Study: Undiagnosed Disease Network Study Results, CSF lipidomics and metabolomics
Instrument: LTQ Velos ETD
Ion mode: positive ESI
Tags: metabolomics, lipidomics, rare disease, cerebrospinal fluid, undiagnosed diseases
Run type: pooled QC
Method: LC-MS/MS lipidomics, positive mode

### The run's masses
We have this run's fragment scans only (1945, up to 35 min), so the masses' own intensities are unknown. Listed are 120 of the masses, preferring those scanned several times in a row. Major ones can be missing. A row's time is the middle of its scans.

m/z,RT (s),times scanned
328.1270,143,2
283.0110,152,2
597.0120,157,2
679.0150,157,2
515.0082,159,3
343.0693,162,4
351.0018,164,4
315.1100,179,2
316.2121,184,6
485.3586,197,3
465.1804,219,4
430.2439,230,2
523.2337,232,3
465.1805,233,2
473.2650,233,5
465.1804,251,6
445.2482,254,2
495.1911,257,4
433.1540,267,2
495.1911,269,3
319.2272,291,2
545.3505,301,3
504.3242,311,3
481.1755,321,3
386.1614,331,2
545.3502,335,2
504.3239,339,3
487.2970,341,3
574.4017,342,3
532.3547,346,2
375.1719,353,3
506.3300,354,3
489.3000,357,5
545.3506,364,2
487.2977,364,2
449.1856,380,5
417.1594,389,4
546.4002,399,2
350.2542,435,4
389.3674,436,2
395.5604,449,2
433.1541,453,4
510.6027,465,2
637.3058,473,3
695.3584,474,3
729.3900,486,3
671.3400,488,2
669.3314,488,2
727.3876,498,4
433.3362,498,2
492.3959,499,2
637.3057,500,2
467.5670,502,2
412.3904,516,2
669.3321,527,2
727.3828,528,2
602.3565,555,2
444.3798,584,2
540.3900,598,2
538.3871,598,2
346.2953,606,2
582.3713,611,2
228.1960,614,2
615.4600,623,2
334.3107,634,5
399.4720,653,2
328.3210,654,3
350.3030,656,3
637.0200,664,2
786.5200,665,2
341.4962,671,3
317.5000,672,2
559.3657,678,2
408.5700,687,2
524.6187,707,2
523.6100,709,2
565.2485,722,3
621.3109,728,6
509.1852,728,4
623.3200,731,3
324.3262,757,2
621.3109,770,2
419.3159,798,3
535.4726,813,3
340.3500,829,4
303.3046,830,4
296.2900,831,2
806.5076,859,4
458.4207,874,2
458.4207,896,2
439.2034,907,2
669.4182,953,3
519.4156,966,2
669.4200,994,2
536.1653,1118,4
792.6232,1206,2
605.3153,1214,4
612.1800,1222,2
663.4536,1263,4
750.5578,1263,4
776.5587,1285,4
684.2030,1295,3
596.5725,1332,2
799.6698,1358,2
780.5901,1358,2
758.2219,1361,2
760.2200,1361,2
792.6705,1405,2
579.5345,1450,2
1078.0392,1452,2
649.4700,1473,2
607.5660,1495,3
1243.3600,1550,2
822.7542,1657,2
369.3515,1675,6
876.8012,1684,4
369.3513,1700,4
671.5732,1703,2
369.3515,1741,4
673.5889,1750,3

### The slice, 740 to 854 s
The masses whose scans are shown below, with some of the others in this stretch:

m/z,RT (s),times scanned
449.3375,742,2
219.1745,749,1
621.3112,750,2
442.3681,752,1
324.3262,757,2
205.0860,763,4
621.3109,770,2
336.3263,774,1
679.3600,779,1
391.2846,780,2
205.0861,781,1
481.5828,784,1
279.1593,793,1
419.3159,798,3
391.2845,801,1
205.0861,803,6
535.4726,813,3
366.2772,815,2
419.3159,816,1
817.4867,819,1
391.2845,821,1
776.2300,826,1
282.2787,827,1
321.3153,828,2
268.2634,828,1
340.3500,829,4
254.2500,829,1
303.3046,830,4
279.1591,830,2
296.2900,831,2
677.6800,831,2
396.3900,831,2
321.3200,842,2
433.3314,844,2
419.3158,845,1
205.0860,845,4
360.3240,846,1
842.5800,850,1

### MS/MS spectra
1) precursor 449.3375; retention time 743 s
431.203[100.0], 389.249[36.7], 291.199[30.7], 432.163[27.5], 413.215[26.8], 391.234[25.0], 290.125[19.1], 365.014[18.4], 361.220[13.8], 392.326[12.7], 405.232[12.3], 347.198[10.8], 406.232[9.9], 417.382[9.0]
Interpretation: Tentative composition C26H45N2O4+. A better scan would help confirm this. Some main peaks are unassigned, so the spectrum may be mixed.

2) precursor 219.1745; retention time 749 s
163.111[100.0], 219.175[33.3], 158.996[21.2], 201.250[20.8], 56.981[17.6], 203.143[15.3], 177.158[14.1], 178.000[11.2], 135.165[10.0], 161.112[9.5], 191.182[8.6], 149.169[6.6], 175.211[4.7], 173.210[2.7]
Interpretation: Tentative composition C15H23O+. Estimated probability 0.79.
Peak assignments: 219.175 = C15H23O+ precursor; 203.143 = C14H19O+ loss of CH4; 163.111 = C11H15O+ loss of C4H8

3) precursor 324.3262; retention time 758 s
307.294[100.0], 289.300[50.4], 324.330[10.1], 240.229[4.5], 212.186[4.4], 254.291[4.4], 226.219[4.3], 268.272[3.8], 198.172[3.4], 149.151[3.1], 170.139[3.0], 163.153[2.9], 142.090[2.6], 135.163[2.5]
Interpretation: Composition C21H42NO+; not identified further. A better scan would help confirm this. Some main peaks are unassigned, so the spectrum may be mixed.

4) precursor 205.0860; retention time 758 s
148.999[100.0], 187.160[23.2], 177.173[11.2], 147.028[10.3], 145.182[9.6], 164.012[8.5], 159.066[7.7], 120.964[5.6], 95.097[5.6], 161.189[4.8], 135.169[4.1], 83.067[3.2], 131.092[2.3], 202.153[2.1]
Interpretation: Tentative composition C12H13O3+. A better scan would help confirm this. Some main peaks are unassigned, so the spectrum may be mixed.

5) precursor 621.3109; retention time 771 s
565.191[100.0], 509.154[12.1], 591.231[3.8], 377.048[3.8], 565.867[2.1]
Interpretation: Composition C33H51O7P2+; not identified further. A better scan would help confirm this. Some main peaks are unassigned, so the spectrum may be mixed.

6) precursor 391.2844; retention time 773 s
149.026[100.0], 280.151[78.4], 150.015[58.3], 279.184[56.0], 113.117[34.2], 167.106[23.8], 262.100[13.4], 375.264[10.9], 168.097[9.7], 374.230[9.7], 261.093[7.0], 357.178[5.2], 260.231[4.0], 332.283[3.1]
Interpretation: Tentative composition C24H39O4+. Some main peaks are unassigned, so the spectrum may be mixed.

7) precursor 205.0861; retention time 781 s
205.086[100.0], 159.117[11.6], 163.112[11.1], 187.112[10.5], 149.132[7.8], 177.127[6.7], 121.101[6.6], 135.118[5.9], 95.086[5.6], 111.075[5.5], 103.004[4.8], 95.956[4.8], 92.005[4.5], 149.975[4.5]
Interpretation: Tentative composition C12H13O3+. A better scan would help confirm this.

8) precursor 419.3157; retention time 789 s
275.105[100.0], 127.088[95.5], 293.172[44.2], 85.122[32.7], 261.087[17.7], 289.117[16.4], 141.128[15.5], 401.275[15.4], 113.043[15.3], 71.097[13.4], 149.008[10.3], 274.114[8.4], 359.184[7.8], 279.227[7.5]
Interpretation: Composition C26H43O4+; not identified further. A better scan would help confirm this. Some main peaks are unassigned, so the spectrum may be mixed.

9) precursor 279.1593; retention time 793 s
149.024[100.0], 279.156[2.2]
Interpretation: Likely formula C16H22O4 ([M+H]+, ion C16H23O4+). Estimated probability 0.89. Likely class: Benzene and substituted derivatives.
Peak assignments: 149.024 = C8H5O3+ loss of C8H18O

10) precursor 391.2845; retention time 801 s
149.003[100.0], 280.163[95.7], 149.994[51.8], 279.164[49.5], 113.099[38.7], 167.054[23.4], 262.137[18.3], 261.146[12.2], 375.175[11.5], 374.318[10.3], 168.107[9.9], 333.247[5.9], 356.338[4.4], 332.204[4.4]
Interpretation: Tentative composition C24H39O4+. Some main peaks are unassigned, so the spectrum may be mixed.

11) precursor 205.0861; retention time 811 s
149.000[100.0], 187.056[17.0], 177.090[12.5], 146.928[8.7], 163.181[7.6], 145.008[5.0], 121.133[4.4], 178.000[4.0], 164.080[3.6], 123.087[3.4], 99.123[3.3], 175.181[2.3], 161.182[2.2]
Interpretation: Tentative composition C12H13O3+. A better scan would help confirm this. Some main peaks are unassigned, so the spectrum may be mixed.

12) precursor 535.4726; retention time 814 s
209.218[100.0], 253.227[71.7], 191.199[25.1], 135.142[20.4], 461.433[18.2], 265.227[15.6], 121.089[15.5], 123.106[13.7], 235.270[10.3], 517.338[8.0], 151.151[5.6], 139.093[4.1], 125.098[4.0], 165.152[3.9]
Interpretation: Composition C34H63O4+; not identified further. A better scan would help confirm this.

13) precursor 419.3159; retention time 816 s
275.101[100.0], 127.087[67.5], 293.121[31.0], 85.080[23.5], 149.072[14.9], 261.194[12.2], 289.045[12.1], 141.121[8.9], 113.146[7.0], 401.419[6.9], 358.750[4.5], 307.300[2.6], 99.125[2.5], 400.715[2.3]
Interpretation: Tentative composition C26H43O4+. A better scan would help confirm this. Some main peaks are unassigned, so the spectrum may be mixed.

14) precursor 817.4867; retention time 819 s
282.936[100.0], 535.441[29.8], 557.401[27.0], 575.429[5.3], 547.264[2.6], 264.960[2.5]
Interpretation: Tentative composition C40H75NaO13P+. A better scan would help confirm this. Some main peaks are unassigned, so the spectrum may be mixed.

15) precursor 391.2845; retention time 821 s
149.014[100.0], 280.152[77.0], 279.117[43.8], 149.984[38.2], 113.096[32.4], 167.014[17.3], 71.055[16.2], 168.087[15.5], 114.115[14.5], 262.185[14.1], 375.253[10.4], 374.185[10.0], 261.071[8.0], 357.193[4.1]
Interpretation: Tentative composition C24H39O4+. Some main peaks are unassigned, so the spectrum may be mixed.

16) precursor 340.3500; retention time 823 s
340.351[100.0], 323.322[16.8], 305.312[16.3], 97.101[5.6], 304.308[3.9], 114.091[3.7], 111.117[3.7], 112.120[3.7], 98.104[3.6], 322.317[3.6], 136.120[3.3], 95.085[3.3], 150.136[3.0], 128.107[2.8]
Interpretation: Small ions: 128.107 C7H14NO+, 114.091 C6H12NO+, 111.117 C8H15+, 97.101 C7H13+, 95.085 C7H11+.

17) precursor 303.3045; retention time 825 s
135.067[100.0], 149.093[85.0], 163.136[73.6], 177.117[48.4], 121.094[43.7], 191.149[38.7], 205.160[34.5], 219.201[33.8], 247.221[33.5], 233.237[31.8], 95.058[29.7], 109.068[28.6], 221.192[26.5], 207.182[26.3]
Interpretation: Composition C22H39+; not identified further. A better scan would help confirm this. Some main peaks are unassigned, so the spectrum may be mixed.

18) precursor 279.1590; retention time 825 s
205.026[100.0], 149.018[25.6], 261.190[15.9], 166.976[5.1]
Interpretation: Composition C16H23O4+; not identified further. A better scan would help confirm this. Some main peaks are unassigned, so the spectrum may be mixed.

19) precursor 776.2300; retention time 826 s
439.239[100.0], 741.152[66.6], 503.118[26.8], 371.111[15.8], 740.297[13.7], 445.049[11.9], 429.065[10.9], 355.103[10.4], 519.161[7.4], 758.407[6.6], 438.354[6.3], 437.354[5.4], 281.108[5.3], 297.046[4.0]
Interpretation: Likely siloxane background ion. A better scan would help confirm this. Estimated probability 0.90.

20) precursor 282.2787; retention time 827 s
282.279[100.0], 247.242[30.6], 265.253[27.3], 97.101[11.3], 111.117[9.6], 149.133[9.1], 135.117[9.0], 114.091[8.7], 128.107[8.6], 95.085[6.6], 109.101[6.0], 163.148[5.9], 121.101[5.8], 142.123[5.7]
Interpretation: A weak lead: FA 18:1 amide, C18H35NO, [M+H]+. Estimated probability 0.61.
Peak assignments: 282.279 = C18H36NO+ precursor; 265.253 = C18H33O+ loss of NH3; 247.242 = C18H31+ loss of H2O + NH3; 149.133 = C11H17+; 142.123 = C8H16NO+ loss of C10H20; 135.117 = C10H15+; 128.107 = C7H14NO+ loss of C11H22; 121.101 = C9H13+; 114.091 = C6H12NO+ loss of C12H24; 111.117 = C8H15+ loss of C10H21NO; 109.101 = C8H13+ loss of C10H23NO; 97.101 = C7H13+ loss of C11H23NO; 95.085 = C7H11+ loss of C11H25NO

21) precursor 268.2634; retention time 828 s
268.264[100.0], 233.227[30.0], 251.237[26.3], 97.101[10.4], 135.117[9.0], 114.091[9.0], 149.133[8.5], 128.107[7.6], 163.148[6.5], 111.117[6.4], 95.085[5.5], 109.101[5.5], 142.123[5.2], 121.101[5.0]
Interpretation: A weak lead: FA 17:1 amide, C17H33NO, [M+H]+. Estimated probability 0.62.
Peak assignments: 268.264 = C17H34NO+ precursor; 251.237 = C17H31O+ loss of NH3; 233.227 = C17H29+ loss of H2O + NH3; 142.123 = C8H16NO+ loss of C9H18; 135.117 = C10H15+; 128.107 = C7H14NO+ loss of C10H20; 121.101 = C9H13+; 114.091 = C6H12NO+ loss of C11H22; 111.117 = C8H15+ loss of C9H19NO; 109.101 = C8H13+ loss of C9H21NO; 97.101 = C7H13+ loss of C10H21NO; 95.085 = C7H11+ loss of C10H23NO

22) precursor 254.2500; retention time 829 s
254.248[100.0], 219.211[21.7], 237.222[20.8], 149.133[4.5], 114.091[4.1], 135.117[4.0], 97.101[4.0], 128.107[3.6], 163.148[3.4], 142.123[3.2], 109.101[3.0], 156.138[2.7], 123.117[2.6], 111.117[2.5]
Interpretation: Small ions: 142.123 C8H16NO+, 128.107 C7H14NO+, 123.117 C9H15+.

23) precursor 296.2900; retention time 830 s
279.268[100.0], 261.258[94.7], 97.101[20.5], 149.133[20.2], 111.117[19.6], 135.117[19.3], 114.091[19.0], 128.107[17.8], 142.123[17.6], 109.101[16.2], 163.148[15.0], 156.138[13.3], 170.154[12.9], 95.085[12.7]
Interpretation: Small ions: 95.085 C7H11+.

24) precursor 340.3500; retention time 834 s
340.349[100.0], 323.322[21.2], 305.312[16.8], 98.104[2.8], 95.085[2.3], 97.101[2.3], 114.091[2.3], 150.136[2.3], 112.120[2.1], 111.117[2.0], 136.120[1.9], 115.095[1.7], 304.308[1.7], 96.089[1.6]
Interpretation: Neutral losses: H2O + NH3 to 305.312. Small ions: 114.091 C6H12NO+, 111.117 C8H15+, 97.101 C7H13+, 95.085 C7H11+.

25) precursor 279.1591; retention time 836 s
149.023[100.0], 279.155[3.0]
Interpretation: Likely formula C16H22O4 ([M+H]+, ion C16H23O4+). A better scan would help confirm this. Estimated probability 0.90.
Peak assignments: 149.023 = C8H5O3+ loss of C8H18O
Chance of each structure for C16H22O4 [M+H]+: 0.47 Dibutyl phthalate, CCCCOC(=O)c1ccccc1C(=O)OCCCC; 0.05 Diisobutyl phthalate, CC(C)COC(=O)c1ccccc1C(=O)OCC(C)C; 0.05 Octyl hydrogen phthalate, CCCCCCCCOC(=O)c1ccccc1C(=O)O; 0.43 other

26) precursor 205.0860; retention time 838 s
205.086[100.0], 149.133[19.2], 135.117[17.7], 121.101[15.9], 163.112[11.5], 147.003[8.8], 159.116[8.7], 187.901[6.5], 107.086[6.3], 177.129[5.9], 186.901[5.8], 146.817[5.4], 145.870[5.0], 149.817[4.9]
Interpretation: Composition C12H13O3+; not identified further. A better scan would help confirm this.

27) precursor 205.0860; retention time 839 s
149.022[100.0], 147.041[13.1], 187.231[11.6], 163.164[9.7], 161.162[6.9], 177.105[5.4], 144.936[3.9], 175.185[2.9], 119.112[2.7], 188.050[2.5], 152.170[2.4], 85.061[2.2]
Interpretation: Composition C12H13O3+; not identified further. A better scan would help confirm this.

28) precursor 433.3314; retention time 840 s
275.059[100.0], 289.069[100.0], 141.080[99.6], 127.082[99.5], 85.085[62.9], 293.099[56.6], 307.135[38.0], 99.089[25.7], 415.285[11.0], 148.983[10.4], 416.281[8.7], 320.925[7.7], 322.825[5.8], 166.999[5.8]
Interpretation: Tentative composition C27H45O4+. A better scan would help confirm this. Some main peaks are unassigned, so the spectrum may be mixed.

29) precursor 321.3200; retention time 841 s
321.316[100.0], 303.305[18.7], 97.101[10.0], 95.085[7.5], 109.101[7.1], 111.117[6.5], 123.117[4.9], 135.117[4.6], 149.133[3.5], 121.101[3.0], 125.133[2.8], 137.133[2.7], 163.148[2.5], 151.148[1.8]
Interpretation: Small ions: 121.101 C9H13+, 111.117 C8H15+, 109.101 C8H13+, 97.101 C7H13+, 95.085 C7H11+.

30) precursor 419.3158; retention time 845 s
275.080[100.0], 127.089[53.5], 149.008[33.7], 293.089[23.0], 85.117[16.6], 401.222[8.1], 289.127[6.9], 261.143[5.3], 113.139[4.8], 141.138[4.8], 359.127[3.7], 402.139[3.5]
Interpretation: Composition C26H43O4+; not identified further. A better scan would help confirm this. Some main peaks are unassigned, so the spectrum may be mixed.

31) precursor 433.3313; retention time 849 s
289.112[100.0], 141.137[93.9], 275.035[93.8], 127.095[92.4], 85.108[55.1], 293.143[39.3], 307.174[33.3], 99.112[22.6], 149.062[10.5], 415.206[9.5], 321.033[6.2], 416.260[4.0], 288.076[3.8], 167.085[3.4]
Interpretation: Composition C27H45O4+; not identified further. A better scan would help confirm this. Some main peaks are unassigned, so the spectrum may be mixed.

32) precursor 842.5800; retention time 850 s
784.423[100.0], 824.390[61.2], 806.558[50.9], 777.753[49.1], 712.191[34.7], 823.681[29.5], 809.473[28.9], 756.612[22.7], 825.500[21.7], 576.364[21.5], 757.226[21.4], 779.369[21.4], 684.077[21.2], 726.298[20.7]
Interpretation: Tentative composition C50H76N5O6+. This ion alone may not settle the call. Some main peaks are unassigned, so the spectrum may be mixed.

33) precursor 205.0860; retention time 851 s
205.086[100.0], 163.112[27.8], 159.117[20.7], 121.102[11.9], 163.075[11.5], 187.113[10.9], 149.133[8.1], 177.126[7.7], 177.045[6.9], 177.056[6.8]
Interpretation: Tentative composition C12H13O3+. A better scan would help confirm this.

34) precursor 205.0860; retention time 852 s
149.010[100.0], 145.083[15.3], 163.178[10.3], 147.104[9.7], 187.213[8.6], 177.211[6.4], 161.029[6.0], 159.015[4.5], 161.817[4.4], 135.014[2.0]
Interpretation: Tentative composition C12H13O3+. A better scan would help confirm this. Some main peaks are unassigned, so the spectrum may be mixed.

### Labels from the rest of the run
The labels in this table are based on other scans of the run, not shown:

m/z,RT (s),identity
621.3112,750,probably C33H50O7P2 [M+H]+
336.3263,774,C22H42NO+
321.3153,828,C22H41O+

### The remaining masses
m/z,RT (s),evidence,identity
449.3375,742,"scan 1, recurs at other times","tentatively C26H45N2O4+ (the spectrum may be mixed) (perhaps background, or a peak's tail)"
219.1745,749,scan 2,tentatively C15H23O+
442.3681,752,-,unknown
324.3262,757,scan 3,probably C21H42NO+ (the spectrum may be mixed)
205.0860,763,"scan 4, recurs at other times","tentatively C12H13O3+ (the spectrum may be mixed) (perhaps background, or a peak's tail)"
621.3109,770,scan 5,probably C33H51O7P2+ (the spectrum may be mixed)
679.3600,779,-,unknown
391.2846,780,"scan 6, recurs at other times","tentatively C24H39O4+ (the spectrum may be mixed) (perhaps background, or a peak's tail)"
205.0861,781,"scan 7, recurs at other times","tentatively C12H13O3+ (perhaps background, or a peak's tail)"
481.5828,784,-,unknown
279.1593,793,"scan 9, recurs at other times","probably C16H22O4 [M+H]+ (perhaps background, or a peak's tail)"
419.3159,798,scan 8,probably C26H43O4+ (the spectrum may be mixed)
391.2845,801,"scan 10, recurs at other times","tentatively C24H39O4+ (the spectrum may be mixed) (perhaps background, or a peak's tail)"
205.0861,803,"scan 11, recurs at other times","tentatively C12H13O3+ (the spectrum may be mixed) (perhaps background, or a peak's tail)"
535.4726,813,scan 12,probably C34H63O4+
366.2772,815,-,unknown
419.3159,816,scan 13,tentatively C26H43O4+ (the spectrum may be mixed)
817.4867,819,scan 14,tentatively C40H75NaO13P+ (the spectrum may be mixed)
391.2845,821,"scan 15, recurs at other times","tentatively C24H39O4+ (the spectrum may be mixed) (perhaps background, or a peak's tail)"
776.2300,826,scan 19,probably a siloxane background ion
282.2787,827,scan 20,"tentatively FA 18:1 amide, C18H35NO [M+H]+, usually a lab contaminant"
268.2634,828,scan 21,"tentatively FA 17:1 amide, C17H33NO [M+H]+, usually a lab contaminant"
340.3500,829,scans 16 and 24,unknown
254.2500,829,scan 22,unknown
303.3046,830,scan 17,probably C22H39+ (the spectrum may be mixed)
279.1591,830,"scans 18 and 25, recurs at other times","probably C16H22O4 [M+H]+ (perhaps background, or a peak's tail)"
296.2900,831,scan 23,unknown
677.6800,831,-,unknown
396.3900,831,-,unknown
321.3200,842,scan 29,unknown
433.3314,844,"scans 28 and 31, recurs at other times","tentatively C27H45O4+ (the spectrum may be mixed) (perhaps background, or a peak's tail)"
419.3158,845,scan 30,probably C26H43O4+ (the spectrum may be mixed)
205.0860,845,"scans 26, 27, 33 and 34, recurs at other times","probably C12H13O3+ (perhaps background, or a peak's tail)"
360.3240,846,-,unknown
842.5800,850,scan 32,tentatively C50H76N5O6+ (the spectrum may be mixed)